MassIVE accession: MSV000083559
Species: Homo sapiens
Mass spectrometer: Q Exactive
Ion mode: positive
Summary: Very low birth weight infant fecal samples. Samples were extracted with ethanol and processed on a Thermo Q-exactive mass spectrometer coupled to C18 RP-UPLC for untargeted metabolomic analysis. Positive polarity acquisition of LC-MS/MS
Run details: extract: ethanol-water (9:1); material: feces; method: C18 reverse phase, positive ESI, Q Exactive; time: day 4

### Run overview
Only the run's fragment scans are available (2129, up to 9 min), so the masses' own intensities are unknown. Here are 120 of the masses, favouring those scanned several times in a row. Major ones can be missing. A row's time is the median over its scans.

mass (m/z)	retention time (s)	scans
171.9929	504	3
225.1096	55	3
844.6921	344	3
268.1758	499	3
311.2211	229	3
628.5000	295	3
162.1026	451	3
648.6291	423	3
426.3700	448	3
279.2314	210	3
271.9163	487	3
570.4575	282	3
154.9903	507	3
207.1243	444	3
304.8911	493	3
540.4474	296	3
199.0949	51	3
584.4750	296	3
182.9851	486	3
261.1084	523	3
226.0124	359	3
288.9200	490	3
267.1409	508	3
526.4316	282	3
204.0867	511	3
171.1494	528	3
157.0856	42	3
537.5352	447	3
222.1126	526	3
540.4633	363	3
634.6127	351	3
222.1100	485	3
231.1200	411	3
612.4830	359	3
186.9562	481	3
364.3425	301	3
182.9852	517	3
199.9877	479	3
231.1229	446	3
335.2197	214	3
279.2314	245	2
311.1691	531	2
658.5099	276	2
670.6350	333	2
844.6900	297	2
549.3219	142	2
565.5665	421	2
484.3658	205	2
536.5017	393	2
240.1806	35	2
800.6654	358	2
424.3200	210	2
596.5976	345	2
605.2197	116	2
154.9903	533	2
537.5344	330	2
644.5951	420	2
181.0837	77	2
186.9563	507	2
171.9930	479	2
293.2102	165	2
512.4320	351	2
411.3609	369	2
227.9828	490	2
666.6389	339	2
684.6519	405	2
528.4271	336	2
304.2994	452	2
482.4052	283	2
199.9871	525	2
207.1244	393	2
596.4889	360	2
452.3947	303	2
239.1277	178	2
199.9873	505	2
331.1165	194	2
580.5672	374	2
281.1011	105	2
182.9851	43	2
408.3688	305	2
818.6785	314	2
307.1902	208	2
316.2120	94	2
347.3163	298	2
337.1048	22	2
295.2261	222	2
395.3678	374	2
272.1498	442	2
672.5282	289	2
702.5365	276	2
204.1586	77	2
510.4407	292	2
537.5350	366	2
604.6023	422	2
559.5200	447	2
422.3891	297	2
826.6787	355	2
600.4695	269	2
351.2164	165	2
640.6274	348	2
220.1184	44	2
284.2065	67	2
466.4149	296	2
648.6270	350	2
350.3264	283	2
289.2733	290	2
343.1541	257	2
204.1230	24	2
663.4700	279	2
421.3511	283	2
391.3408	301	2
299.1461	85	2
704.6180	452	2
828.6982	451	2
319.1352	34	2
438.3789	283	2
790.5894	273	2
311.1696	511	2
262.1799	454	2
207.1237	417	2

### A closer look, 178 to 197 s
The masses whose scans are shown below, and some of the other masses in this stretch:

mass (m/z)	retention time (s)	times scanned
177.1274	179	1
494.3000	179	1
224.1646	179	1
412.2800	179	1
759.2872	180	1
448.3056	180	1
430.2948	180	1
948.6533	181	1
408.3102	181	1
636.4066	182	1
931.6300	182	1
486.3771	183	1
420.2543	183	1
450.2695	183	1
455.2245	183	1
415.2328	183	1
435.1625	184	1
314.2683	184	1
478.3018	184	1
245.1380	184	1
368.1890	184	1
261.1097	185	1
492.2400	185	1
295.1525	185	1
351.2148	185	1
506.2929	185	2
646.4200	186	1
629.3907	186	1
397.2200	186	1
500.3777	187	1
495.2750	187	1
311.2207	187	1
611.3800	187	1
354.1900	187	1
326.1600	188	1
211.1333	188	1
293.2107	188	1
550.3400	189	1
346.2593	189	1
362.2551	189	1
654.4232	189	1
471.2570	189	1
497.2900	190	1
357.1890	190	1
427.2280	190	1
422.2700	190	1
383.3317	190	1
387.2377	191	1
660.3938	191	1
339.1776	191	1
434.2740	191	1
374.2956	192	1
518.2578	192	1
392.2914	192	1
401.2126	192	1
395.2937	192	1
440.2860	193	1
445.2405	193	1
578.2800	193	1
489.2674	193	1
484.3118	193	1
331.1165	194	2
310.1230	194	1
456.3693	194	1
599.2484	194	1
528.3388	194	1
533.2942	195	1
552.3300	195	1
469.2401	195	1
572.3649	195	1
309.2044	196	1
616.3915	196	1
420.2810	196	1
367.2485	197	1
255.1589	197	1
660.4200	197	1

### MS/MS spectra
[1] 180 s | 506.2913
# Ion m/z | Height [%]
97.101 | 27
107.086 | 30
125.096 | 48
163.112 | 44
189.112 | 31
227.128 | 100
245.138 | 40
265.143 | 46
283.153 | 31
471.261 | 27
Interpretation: Ion formula probably C26H45NNaO5S+. This ion alone may not settle the call. Estimated probability 0.55.
Fragment ions:
245.138 C12H21O5+
227.128 C12H19O4+
189.112 C9H17O4+
163.112 C11H15O+
125.096 C8H13O+
107.086 C8H11+
97.101 C7H13+

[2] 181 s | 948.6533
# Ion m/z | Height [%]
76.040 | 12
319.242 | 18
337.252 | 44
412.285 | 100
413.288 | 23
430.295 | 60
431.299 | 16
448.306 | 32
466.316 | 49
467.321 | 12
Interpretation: [2M+NH4]+ of C26H43NO6; probably glycocholic acid, CC(CCC(=O)NCC(=O)O)C1CCC2C3C(O)CC4CC(O)CCC4(C)C3CC(O)C12C or a near isomer. Estimated probability 0.87. Likely class: Steroids and steroid derivatives. This ion alone may not settle the call.
Fragment ions:
466.316 C26H44NO6+
448.306 C26H42NO5+
430.295 C26H40NO4+
412.285 C26H38NO3+
337.252 C24H33O+
319.242 C24H31+
76.040 C2H6NO2+

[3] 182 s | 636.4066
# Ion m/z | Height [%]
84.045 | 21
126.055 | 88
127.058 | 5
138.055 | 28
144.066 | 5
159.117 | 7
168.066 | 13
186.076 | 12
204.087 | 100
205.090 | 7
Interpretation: By mass alone: 159.117 C12H15+, 144.066 C6H10NO3+, 84.045 C4H6NO+. Commonly read as 84.045 (glutamate or glutamine fragment), though other structures fit.

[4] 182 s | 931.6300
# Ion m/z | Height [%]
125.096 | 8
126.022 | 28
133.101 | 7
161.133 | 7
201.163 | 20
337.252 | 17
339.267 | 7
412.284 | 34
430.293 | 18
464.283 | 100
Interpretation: Elutes with scan 2, and the two masses fit one molecule, C26H43NO6, as [2M+NH4]+ there and [2M+H]+ here. [2M+H]+ of C26H43NO6; probably glycocholic acid, CC(CCC(=O)NCC(=O)O)C1CCC2C3C(O)CC4CC(O)CCC4(C)C3CC(O)C12C or a near isomer. Estimated probability 0.84. Likely class: Steroids and steroid derivatives. This ion alone may not settle the call.
Fragment ions:
412.284 C26H38NO3+
339.267 C24H35O+
337.252 C24H33O+
201.163 C15H21+
161.133 C12H17+
133.101 C10H13+
125.096 C8H13O+

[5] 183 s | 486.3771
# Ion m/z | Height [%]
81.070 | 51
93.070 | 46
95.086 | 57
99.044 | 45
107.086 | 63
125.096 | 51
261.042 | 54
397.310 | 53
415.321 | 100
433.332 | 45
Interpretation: Ion formula probably C27H52NO6+. Estimated probability 0.55.
Fragment ions:
433.332 C27H45O4+ (2 H2O + NH3 lost)
415.321 C27H43O3+
397.310 C27H41O2+
125.096 C8H13O+
107.086 C8H11+
99.044 C5H7O2+
95.086 C7H11+
93.070 C7H9+
81.070 C6H9+

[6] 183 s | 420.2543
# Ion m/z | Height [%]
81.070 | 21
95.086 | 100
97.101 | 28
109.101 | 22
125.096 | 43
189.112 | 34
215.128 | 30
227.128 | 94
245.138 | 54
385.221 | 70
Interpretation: By mass alone: 109.101 C8H13+, 97.101 C7H13+, 95.086 C7H11+, 81.070 C6H9+.

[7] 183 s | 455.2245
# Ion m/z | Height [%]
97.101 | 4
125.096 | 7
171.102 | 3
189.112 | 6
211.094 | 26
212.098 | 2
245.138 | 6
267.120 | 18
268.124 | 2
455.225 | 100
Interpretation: Ion formula probably C21H36NaO9+.
Fragment ions:
455.225 C21H36NaO9+ precursor
267.120 C12H20NaO5+
245.138 C12H21O5+
211.094 C9H16NaO4+
189.112 C9H17O4+
171.102 C9H15O3+
125.096 C8H13O+
97.101 C7H13+

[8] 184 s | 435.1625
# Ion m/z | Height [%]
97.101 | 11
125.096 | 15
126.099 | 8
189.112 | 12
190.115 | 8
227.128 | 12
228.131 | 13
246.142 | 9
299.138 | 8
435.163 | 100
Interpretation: Ion C20H28NaO9+, likely [M+Na]+ of C20H28O9; structure open. This ion alone may not settle the call. Estimated probability 0.80.
Fragment ions:
435.163 C20H28NaO9+ precursor
246.142 C19H18+•
227.128 C12H19O4+
189.112 C9H17O4+
125.096 C8H13O+
97.101 C7H13+

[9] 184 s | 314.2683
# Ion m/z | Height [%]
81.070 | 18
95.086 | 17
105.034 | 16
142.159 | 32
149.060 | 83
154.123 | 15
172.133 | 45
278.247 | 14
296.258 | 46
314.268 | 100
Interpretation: Composition C18H36NO3+; not identified further. Estimated probability 0.99.
Fragment ions:
314.268 C18H36NO3+ precursor
296.258 C18H34NO2+ (H2O lost)
278.247 C18H32NO+ (2 H2O lost)
172.133 C9H18NO2+
154.123 C9H16NO+
142.159 C9H20N+
105.034 C7H5O+
95.086 C7H11+
81.070 C6H9+

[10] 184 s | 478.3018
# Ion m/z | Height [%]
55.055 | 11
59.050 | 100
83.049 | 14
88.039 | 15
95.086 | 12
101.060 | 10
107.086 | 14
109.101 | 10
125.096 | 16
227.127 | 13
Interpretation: Ion C23H44NO9+, likely [M+NH4]+ of C23H40O9; structure open. Estimated probability 0.85.
Fragment ions:
227.127 C12H19O4+
125.096 C8H13O+
109.101 C8H13+
107.086 C8H11+
101.060 C5H9O2+
95.086 C7H11+
83.049 C5H7O+
59.050 C3H7O+
55.055 C4H7+

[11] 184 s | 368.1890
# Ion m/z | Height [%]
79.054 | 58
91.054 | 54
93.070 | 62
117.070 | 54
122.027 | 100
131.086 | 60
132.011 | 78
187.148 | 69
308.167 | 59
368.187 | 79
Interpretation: Ion C19H30NO4S+, likely [M+H]+ of C19H29NO4S; structure open. Estimated probability 0.79.
Fragment ions:
368.187 C19H30NO4S+ precursor
308.167 C17H26NO2S+ (C2H4O2 lost)
187.148 C14H19+
132.011 C4H6NO2S+
131.086 C10H11+
122.027 C3H8NO2S+
117.070 C9H9+
93.070 C7H9+
91.054 C7H7+
79.054 C6H7+

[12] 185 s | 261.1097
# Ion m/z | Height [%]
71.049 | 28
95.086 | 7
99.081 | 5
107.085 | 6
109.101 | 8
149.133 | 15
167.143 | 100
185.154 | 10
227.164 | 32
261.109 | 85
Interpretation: Composition C13H18NaO4+; not identified further. This ion alone may not settle the call. Much of the strong signal is not assigned to this ion.

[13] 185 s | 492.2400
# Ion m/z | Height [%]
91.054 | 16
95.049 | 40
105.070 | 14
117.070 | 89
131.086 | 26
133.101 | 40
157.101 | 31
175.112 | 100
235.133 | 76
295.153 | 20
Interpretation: Ion formula probably C22H38NO11+. This scan alone may not settle the call. Estimated probability 0.63.
Fragment ions:
295.153 C16H23O5+
235.133 C14H19O3+
175.112 C12H15O+
157.101 C12H13+
133.101 C10H13+
131.086 C10H11+
117.070 C9H9+
105.070 C8H9+
95.049 C6H7O+
91.054 C7H7+

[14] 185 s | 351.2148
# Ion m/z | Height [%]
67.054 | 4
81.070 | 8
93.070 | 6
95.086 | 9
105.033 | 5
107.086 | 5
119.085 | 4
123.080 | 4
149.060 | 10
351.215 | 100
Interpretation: Ion formula probably C18H32NaO5+. Estimated probability 0.56.
Fragment ions:
351.215 C18H32NaO5+ precursor
149.060 C9H9O2+
123.080 C8H11O+
119.085 C9H11+
107.086 C8H11+
105.033 C7H5O+
95.086 C7H11+
93.070 C7H9+
81.070 C6H9+
67.054 C5H7+

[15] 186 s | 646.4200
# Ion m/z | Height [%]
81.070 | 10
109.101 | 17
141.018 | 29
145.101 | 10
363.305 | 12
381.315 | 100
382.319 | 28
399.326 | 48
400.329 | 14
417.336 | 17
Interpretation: Ion C33H60NO11+, likely [M+NH4]+ of C33H56O11; structure open.

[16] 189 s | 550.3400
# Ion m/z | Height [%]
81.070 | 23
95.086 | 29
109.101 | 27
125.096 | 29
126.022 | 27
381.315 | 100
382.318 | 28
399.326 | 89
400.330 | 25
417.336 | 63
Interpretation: Composition C27H52NO8S+; not identified further. Estimated probability 0.97. Likely class: Steroids and steroid derivatives.
Fragment ions:
125.096 C8H13O+
109.101 C8H13+
95.086 C7H11+
81.070 C6H9+

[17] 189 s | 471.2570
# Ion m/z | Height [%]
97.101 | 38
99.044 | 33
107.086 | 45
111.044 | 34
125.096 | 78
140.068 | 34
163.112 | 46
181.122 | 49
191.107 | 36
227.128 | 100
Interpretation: Ion C24H39O9+, likely [M+H]+ of C24H38O9; structure open. Estimated probability 0.79.
Fragment ions:
227.128 C12H19O4+
191.107 C12H15O2+
181.122 C11H17O2+
163.112 C11H15O+
125.096 C8H13O+
111.044 C6H7O2+
107.086 C8H11+
99.044 C5H7O2+
97.101 C7H13+

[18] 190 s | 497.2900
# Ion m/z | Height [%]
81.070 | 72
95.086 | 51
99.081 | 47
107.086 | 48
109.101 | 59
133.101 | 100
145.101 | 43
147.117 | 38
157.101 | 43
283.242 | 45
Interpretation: Ranked ion formulas (unconfirmed): C30H41O6+, score 0.42. By mass alone: 157.101 C12H13+, 147.117 C11H15+, 145.101 C11H13+, 133.101 C10H13+, 109.101 C8H13+, 107.086 C8H11+, 95.086 C7H11+, 81.070 C6H9+.

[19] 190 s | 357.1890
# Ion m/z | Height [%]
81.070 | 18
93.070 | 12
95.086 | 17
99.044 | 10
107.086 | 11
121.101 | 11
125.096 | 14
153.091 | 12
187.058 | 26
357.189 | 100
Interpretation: Ion C16H30NaO7+, likely [M+Na]+ of C16H30O7; structure open. Estimated probability 0.84.
Fragment ions:
357.189 C16H30NaO7+ precursor
187.058 C6H12NaO5+
153.091 C9H13O2+
125.096 C8H13O+
121.101 C9H13+
107.086 C8H11+
99.044 C5H7O2+
95.086 C7H11+
93.070 C7H9+
81.070 C6H9+

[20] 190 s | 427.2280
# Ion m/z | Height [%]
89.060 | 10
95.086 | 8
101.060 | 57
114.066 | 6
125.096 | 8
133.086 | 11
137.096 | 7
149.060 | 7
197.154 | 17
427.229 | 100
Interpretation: Ion formula probably C20H36NaO8+. This ion alone may not settle the call. Estimated probability 0.68.
Fragment ions:
427.229 C20H36NaO8+ precursor
197.154 C12H21O2+
149.060 C9H9O2+
137.096 C9H13O+
133.086 C6H13O3+
125.096 C8H13O+
101.060 C5H9O2+
95.086 C7H11+
89.060 C4H9O2+

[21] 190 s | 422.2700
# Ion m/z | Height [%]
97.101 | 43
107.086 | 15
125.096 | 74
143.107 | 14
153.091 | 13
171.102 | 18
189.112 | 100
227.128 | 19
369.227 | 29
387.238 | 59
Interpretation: By mass alone: 107.086 C8H11+, 97.101 C7H13+.

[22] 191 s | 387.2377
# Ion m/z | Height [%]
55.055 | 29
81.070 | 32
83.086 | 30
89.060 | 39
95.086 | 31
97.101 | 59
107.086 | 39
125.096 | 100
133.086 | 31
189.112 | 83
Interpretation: Ion formula probably C20H35O7+. Estimated probability 0.76.
Fragment ions:
189.112 C9H17O4+
133.086 C6H13O3+
125.096 C8H13O+
107.086 C8H11+
97.101 C7H13+
95.086 C7H11+
89.060 C4H9O2+
83.086 C6H11+
81.070 C6H9+
55.055 C4H7+

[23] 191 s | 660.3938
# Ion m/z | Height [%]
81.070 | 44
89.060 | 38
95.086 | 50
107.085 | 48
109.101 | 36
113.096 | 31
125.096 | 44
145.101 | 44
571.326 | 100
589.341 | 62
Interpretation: Ion formula probably C33H58NO12+. Estimated probability 0.85. Likely class: Steroids and steroid derivatives. This scan alone may not settle the call.
Fragment ions:
589.341 C33H49O9+
571.326 C33H47O8+
145.101 C11H13+
125.096 C8H13O+
113.096 C7H13O+
109.101 C8H13+
107.085 C8H11+
95.086 C7H11+
89.060 C4H9O2+
81.070 C6H9+

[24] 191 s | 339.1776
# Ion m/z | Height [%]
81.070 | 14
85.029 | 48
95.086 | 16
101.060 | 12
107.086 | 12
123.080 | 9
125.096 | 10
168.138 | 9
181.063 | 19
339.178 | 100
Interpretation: Ion C16H28NaO6+, likely [M+Na]+ of C16H28O6; structure open. This ion alone may not settle the call. Estimated probability 0.85.
Fragment ions:
339.178 C16H28NaO6+ precursor
125.096 C8H13O+
123.080 C8H11O+
107.086 C8H11+
101.060 C5H9O2+
95.086 C7H11+
85.029 C4H5O2+
81.070 C6H9+

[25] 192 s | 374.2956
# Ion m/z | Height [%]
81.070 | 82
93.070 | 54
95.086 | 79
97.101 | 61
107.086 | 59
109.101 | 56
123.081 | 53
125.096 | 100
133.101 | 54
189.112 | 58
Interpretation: By mass alone: 133.101 C10H13+, 109.101 C8H13+, 107.086 C8H11+, 97.101 C7H13+, 95.086 C7H11+, 93.070 C7H9+, 81.070 C6H9+.

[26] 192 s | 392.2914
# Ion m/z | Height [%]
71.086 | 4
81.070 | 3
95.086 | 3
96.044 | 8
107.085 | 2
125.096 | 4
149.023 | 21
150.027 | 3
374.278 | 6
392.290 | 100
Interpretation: By mass alone: 107.085 C8H11+, 95.086 C7H11+, 81.070 C6H9+, 71.086 C5H11+.

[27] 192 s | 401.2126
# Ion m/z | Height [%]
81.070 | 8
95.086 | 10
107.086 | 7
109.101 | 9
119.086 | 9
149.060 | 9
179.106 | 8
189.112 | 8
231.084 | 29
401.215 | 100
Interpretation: Ion C18H34NaO8+, likely [M+Na]+ of C18H34O8; structure open. This scan alone may not settle the call. Estimated probability 0.79.
Fragment ions:
401.215 C18H34NaO8+ precursor
231.084 C8H16NaO6+
189.112 C9H17O4+
179.106 C11H15O2+
149.060 C9H9O2+
119.086 C9H11+
109.101 C8H13+
107.086 C8H11+
95.086 C7H11+
81.070 C6H9+

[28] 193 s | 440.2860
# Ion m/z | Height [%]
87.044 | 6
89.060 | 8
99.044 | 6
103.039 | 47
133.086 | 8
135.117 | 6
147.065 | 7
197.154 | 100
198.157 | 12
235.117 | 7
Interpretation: Ion C20H42NO9+, likely [M+NH4]+ of C20H38O9; structure open. Estimated probability 0.81.
Fragment ions:
235.117 C10H19O6+
197.154 C12H21O2+
147.065 C6H11O4+
135.117 C10H15+
133.086 C6H13O3+
103.039 C4H7O3+
99.044 C5H7O2+
89.060 C4H9O2+
87.044 C4H7O2+

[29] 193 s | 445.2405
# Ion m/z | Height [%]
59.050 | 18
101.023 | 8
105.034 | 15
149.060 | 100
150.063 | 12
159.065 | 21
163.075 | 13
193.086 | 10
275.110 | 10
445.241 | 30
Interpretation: Elutes with scan 28, and the two masses fit one molecule, C20H38O9, as [M+NH4]+ there and [M+Na]+ here. From this scan alone: Ion formula probably C22H37O9+. This scan alone may not settle the call. Estimated probability 0.85.
Fragment ions:
445.241 C22H37O9+ precursor
193.086 C11H13O3+
163.075 C10H11O2+
159.065 C7H11O4+
149.060 C9H9O2+
105.034 C7H5O+
101.023 C4H5O3+
59.050 C3H7O+

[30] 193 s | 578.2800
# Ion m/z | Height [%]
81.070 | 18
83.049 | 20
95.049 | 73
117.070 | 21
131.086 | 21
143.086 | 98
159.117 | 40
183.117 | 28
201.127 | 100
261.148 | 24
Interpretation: Ion C26H44NO13+, likely [M+NH4]+ of C26H40O13; structure open. Estimated probability 0.88.
Fragment ions:
261.148 C16H21O3+
201.127 C14H17O+
183.117 C14H15+
159.117 C12H15+
143.086 C11H11+
131.086 C10H11+
117.070 C9H9+
95.049 C6H7O+
83.049 C5H7O+
81.070 C6H9+

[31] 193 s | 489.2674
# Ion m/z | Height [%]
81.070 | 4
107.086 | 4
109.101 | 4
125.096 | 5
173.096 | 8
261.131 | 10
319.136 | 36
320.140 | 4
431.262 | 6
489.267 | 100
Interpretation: Ion C22H42NaO10+, likely [M+Na]+ of C22H42O10; structure open. Estimated probability 0.80.
Fragment ions:
489.267 C22H42NaO10+ precursor
319.136 C12H24NaO8+
261.131 C10H22NaO6+
173.096 C12H13O+
125.096 C8H13O+
109.101 C8H13+
107.086 C8H11+
81.070 C6H9+

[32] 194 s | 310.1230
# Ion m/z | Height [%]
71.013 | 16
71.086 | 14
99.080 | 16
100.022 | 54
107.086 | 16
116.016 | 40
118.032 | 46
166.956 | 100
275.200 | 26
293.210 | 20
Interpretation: Ion C12H25NO4PS+, likely [M+H]+ of C12H24NO4PS; structure open. This scan alone may not settle the call. Estimated probability 0.75.
Fragment ions:
166.956 C3H4O4PS+
118.032 C4H8NOS+
116.016 C4H6NOS+
107.086 C8H11+
100.022 C4H6NS+
99.080 C6H11O+
71.086 C5H11+

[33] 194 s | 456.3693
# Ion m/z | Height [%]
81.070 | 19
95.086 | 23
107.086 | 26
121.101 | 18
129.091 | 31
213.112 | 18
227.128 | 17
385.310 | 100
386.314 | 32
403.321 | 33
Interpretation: Ion formula probably C26H50NO5+. Estimated probability 0.74.
Fragment ions:
403.321 C26H43O3+ (2 H2O + NH3 lost)
385.310 C26H41O2+
227.128 C12H19O4+
213.112 C11H17O4+
129.091 C7H13O2+
121.101 C9H13+
107.086 C8H11+
95.086 C7H11+
81.070 C6H9+
Possible structures for C26H46O5 [M+NH4]+ (probability):
CC(O)C(O)CCC(C)C1CCC2C3C(O)CC4CC(O)CCC4(C)C3CC(O)C12C (0.07)
CCC(O)CCC1(C)CCC(O)C2C1CC(O)C1(C)C(C(C)CC(C)C(=O)O)CCC21 (0.04)
CC(CCC(O)CCO)C1CCC2C3C(O)CC4CC(O)CCC4(C)C3CC(O)C12C (0.04)
other (0.85)

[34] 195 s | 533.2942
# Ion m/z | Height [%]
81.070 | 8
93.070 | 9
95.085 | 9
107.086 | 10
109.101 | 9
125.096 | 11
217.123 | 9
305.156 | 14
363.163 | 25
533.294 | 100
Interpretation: Ion C24H46NaO11+, likely [M+Na]+ of C24H46O11; structure open. This ion alone may not settle the call. Estimated probability 0.88.
Fragment ions:
533.294 C24H46NaO11+ precursor
305.156 C12H26NaO7+
217.123 C14H17O2+
125.096 C8H13O+
109.101 C8H13+
107.086 C8H11+
95.085 C7H11+
93.070 C7H9+
81.070 C6H9+

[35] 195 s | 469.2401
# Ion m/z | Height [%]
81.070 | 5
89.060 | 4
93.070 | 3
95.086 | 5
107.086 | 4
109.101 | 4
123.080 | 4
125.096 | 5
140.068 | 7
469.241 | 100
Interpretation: Ion C22H38NaO9+, likely [M+Na]+ of C22H38O9; structure open. This scan alone may not settle the call. Estimated probability 0.85.
Fragment ions:
469.241 C22H38NaO9+ precursor
125.096 C8H13O+
123.080 C8H11O+
109.101 C8H13+
107.086 C8H11+
95.086 C7H11+
93.070 C7H9+
89.060 C4H9O2+
81.070 C6H9+

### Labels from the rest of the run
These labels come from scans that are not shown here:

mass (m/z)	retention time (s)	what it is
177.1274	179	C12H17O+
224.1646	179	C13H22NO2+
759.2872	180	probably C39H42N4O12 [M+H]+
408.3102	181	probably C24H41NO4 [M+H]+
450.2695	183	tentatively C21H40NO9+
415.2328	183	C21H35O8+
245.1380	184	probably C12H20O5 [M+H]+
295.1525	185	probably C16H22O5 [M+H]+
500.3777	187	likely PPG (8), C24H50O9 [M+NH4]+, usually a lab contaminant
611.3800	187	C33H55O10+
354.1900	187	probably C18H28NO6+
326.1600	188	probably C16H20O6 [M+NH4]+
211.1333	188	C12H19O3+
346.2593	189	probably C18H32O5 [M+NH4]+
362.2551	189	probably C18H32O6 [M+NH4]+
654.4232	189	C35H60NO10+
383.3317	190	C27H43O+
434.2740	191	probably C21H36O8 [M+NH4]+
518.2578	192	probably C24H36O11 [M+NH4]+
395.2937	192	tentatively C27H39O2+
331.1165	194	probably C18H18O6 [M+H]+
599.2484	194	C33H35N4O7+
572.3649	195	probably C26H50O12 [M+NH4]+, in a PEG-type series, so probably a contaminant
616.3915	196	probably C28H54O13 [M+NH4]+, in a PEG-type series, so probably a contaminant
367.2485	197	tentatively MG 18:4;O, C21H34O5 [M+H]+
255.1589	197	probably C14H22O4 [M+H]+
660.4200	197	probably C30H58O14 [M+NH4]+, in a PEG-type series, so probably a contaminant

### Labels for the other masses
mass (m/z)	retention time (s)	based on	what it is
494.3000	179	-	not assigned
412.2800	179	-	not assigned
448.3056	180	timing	probably [M+H-H2O]+ of the molecule that gives 931.6300 (likely glycocholic acid or an isomer)
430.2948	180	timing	probably [M+H-2H2O]+ of the molecule that gives 931.6300 (likely glycocholic acid or an isomer)
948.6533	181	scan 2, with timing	probably [2M+NH4]+ of the molecule that gives 931.6300 (likely glycocholic acid or an isomer)
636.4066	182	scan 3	not assigned
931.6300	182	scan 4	likely glycocholic acid or an isomer, C26H43NO6 [2M+H]+
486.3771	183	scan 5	tentatively C27H52NO6+
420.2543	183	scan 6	not assigned
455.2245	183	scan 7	tentatively C21H36NaO9+
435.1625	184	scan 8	probably C20H28O9 [M+Na]+
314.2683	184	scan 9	C18H36NO3+
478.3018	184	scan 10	probably C23H40O9 [M+NH4]+
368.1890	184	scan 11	probably C19H29NO4S [M+H]+
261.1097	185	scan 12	probably C13H18NaO4+ (the spectrum may be mixed)
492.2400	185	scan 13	tentatively C22H38NO11+
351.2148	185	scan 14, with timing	probably [M+Na]+ of the molecule that gives 346.2593 (C18H32O5)
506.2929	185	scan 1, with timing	tentatively C26H45NNaO5S+, though it may just be [2M+NH4]+ of the molecule that gives 245.1380 (C12H20O5)
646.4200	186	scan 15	probably C33H56O11 [M+NH4]+
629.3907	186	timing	probably [M+H]+ of the molecule that gives 646.4200 (C33H56O11)
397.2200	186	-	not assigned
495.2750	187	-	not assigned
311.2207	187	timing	probably [M+H-H2O]+ of the molecule that gives 346.2593 (C18H32O5)
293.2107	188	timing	probably [M+H-2H2O]+ of the molecule that gives 346.2593 (C18H32O5)
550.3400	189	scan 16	C27H52NO8S+
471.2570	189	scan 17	probably C24H38O9 [M+H]+
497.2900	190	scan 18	not assigned
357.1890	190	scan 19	probably C16H30O7 [M+Na]+, in a PEG-type series, so probably a contaminant
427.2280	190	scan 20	tentatively C20H36NaO8+
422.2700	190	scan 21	not assigned
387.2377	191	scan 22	tentatively C20H35O7+
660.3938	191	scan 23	tentatively C33H58NO12+
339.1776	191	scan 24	probably C16H28O6 [M+Na]+
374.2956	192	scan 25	not assigned
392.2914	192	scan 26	not assigned
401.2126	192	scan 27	probably C18H34O8 [M+Na]+, in a PEG-type series, so probably a contaminant
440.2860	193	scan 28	probably C20H38O9 [M+NH4]+, in a PEG-type series, so probably a contaminant
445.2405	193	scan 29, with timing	tentatively C22H37O9+, though it may just be [M+Na]+ of the molecule that gives 440.2860 (C20H38O9)
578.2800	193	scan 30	probably C26H40O13 [M+NH4]+
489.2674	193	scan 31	probably C22H42O10 [M+Na]+, in a PEG-type series, so probably a contaminant
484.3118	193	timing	probably [M+NH4]+ of the molecule that gives 489.2674 (C22H42O10), in a PEG-type series, so probably a contaminant
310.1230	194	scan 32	probably C12H24NO4PS [M+H]+
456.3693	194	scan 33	tentatively C26H50NO5+
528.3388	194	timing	probably [M+NH4]+ of the molecule that gives 533.2942 (C24H46O11), in a PEG-type series, so probably a contaminant
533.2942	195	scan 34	probably C24H46O11 [M+Na]+, in a PEG-type series, so probably a contaminant
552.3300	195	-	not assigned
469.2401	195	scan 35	probably C22H38O9 [M+Na]+
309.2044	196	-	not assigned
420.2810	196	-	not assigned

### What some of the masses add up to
- At 182 s, 4 masses probably come from one molecule, likely glycocholic acid or an isomer (C26H43NO6): 931.6300 [2M+H]+, 448.3056 [M+H-H2O]+, 430.2948 [M+H-2H2O]+ and 948.6533 [2M+NH4]+.
- At 186 s, 2 masses probably come from one molecule, C33H56O11: 646.4200 [M+NH4]+ and 629.3907 [M+H]+.
- At 189 s, 4 masses probably come from one molecule, C18H32O5: 346.2593 [M+NH4]+, 351.2148 [M+Na]+, 311.2207 [M+H-H2O]+ and 293.2107 [M+H-2H2O]+.
- At 193 s, 2 masses probably come from one molecule, C22H42O10, in a PEG-type series, so probably a contaminant: 489.2674 [M+Na]+ and 484.3118 [M+NH4]+.
- At 195 s, 2 masses probably come from one molecule, C24H46O11, in a PEG-type series, so probably a contaminant: 533.2942 [M+Na]+ and 528.3388 [M+NH4]+.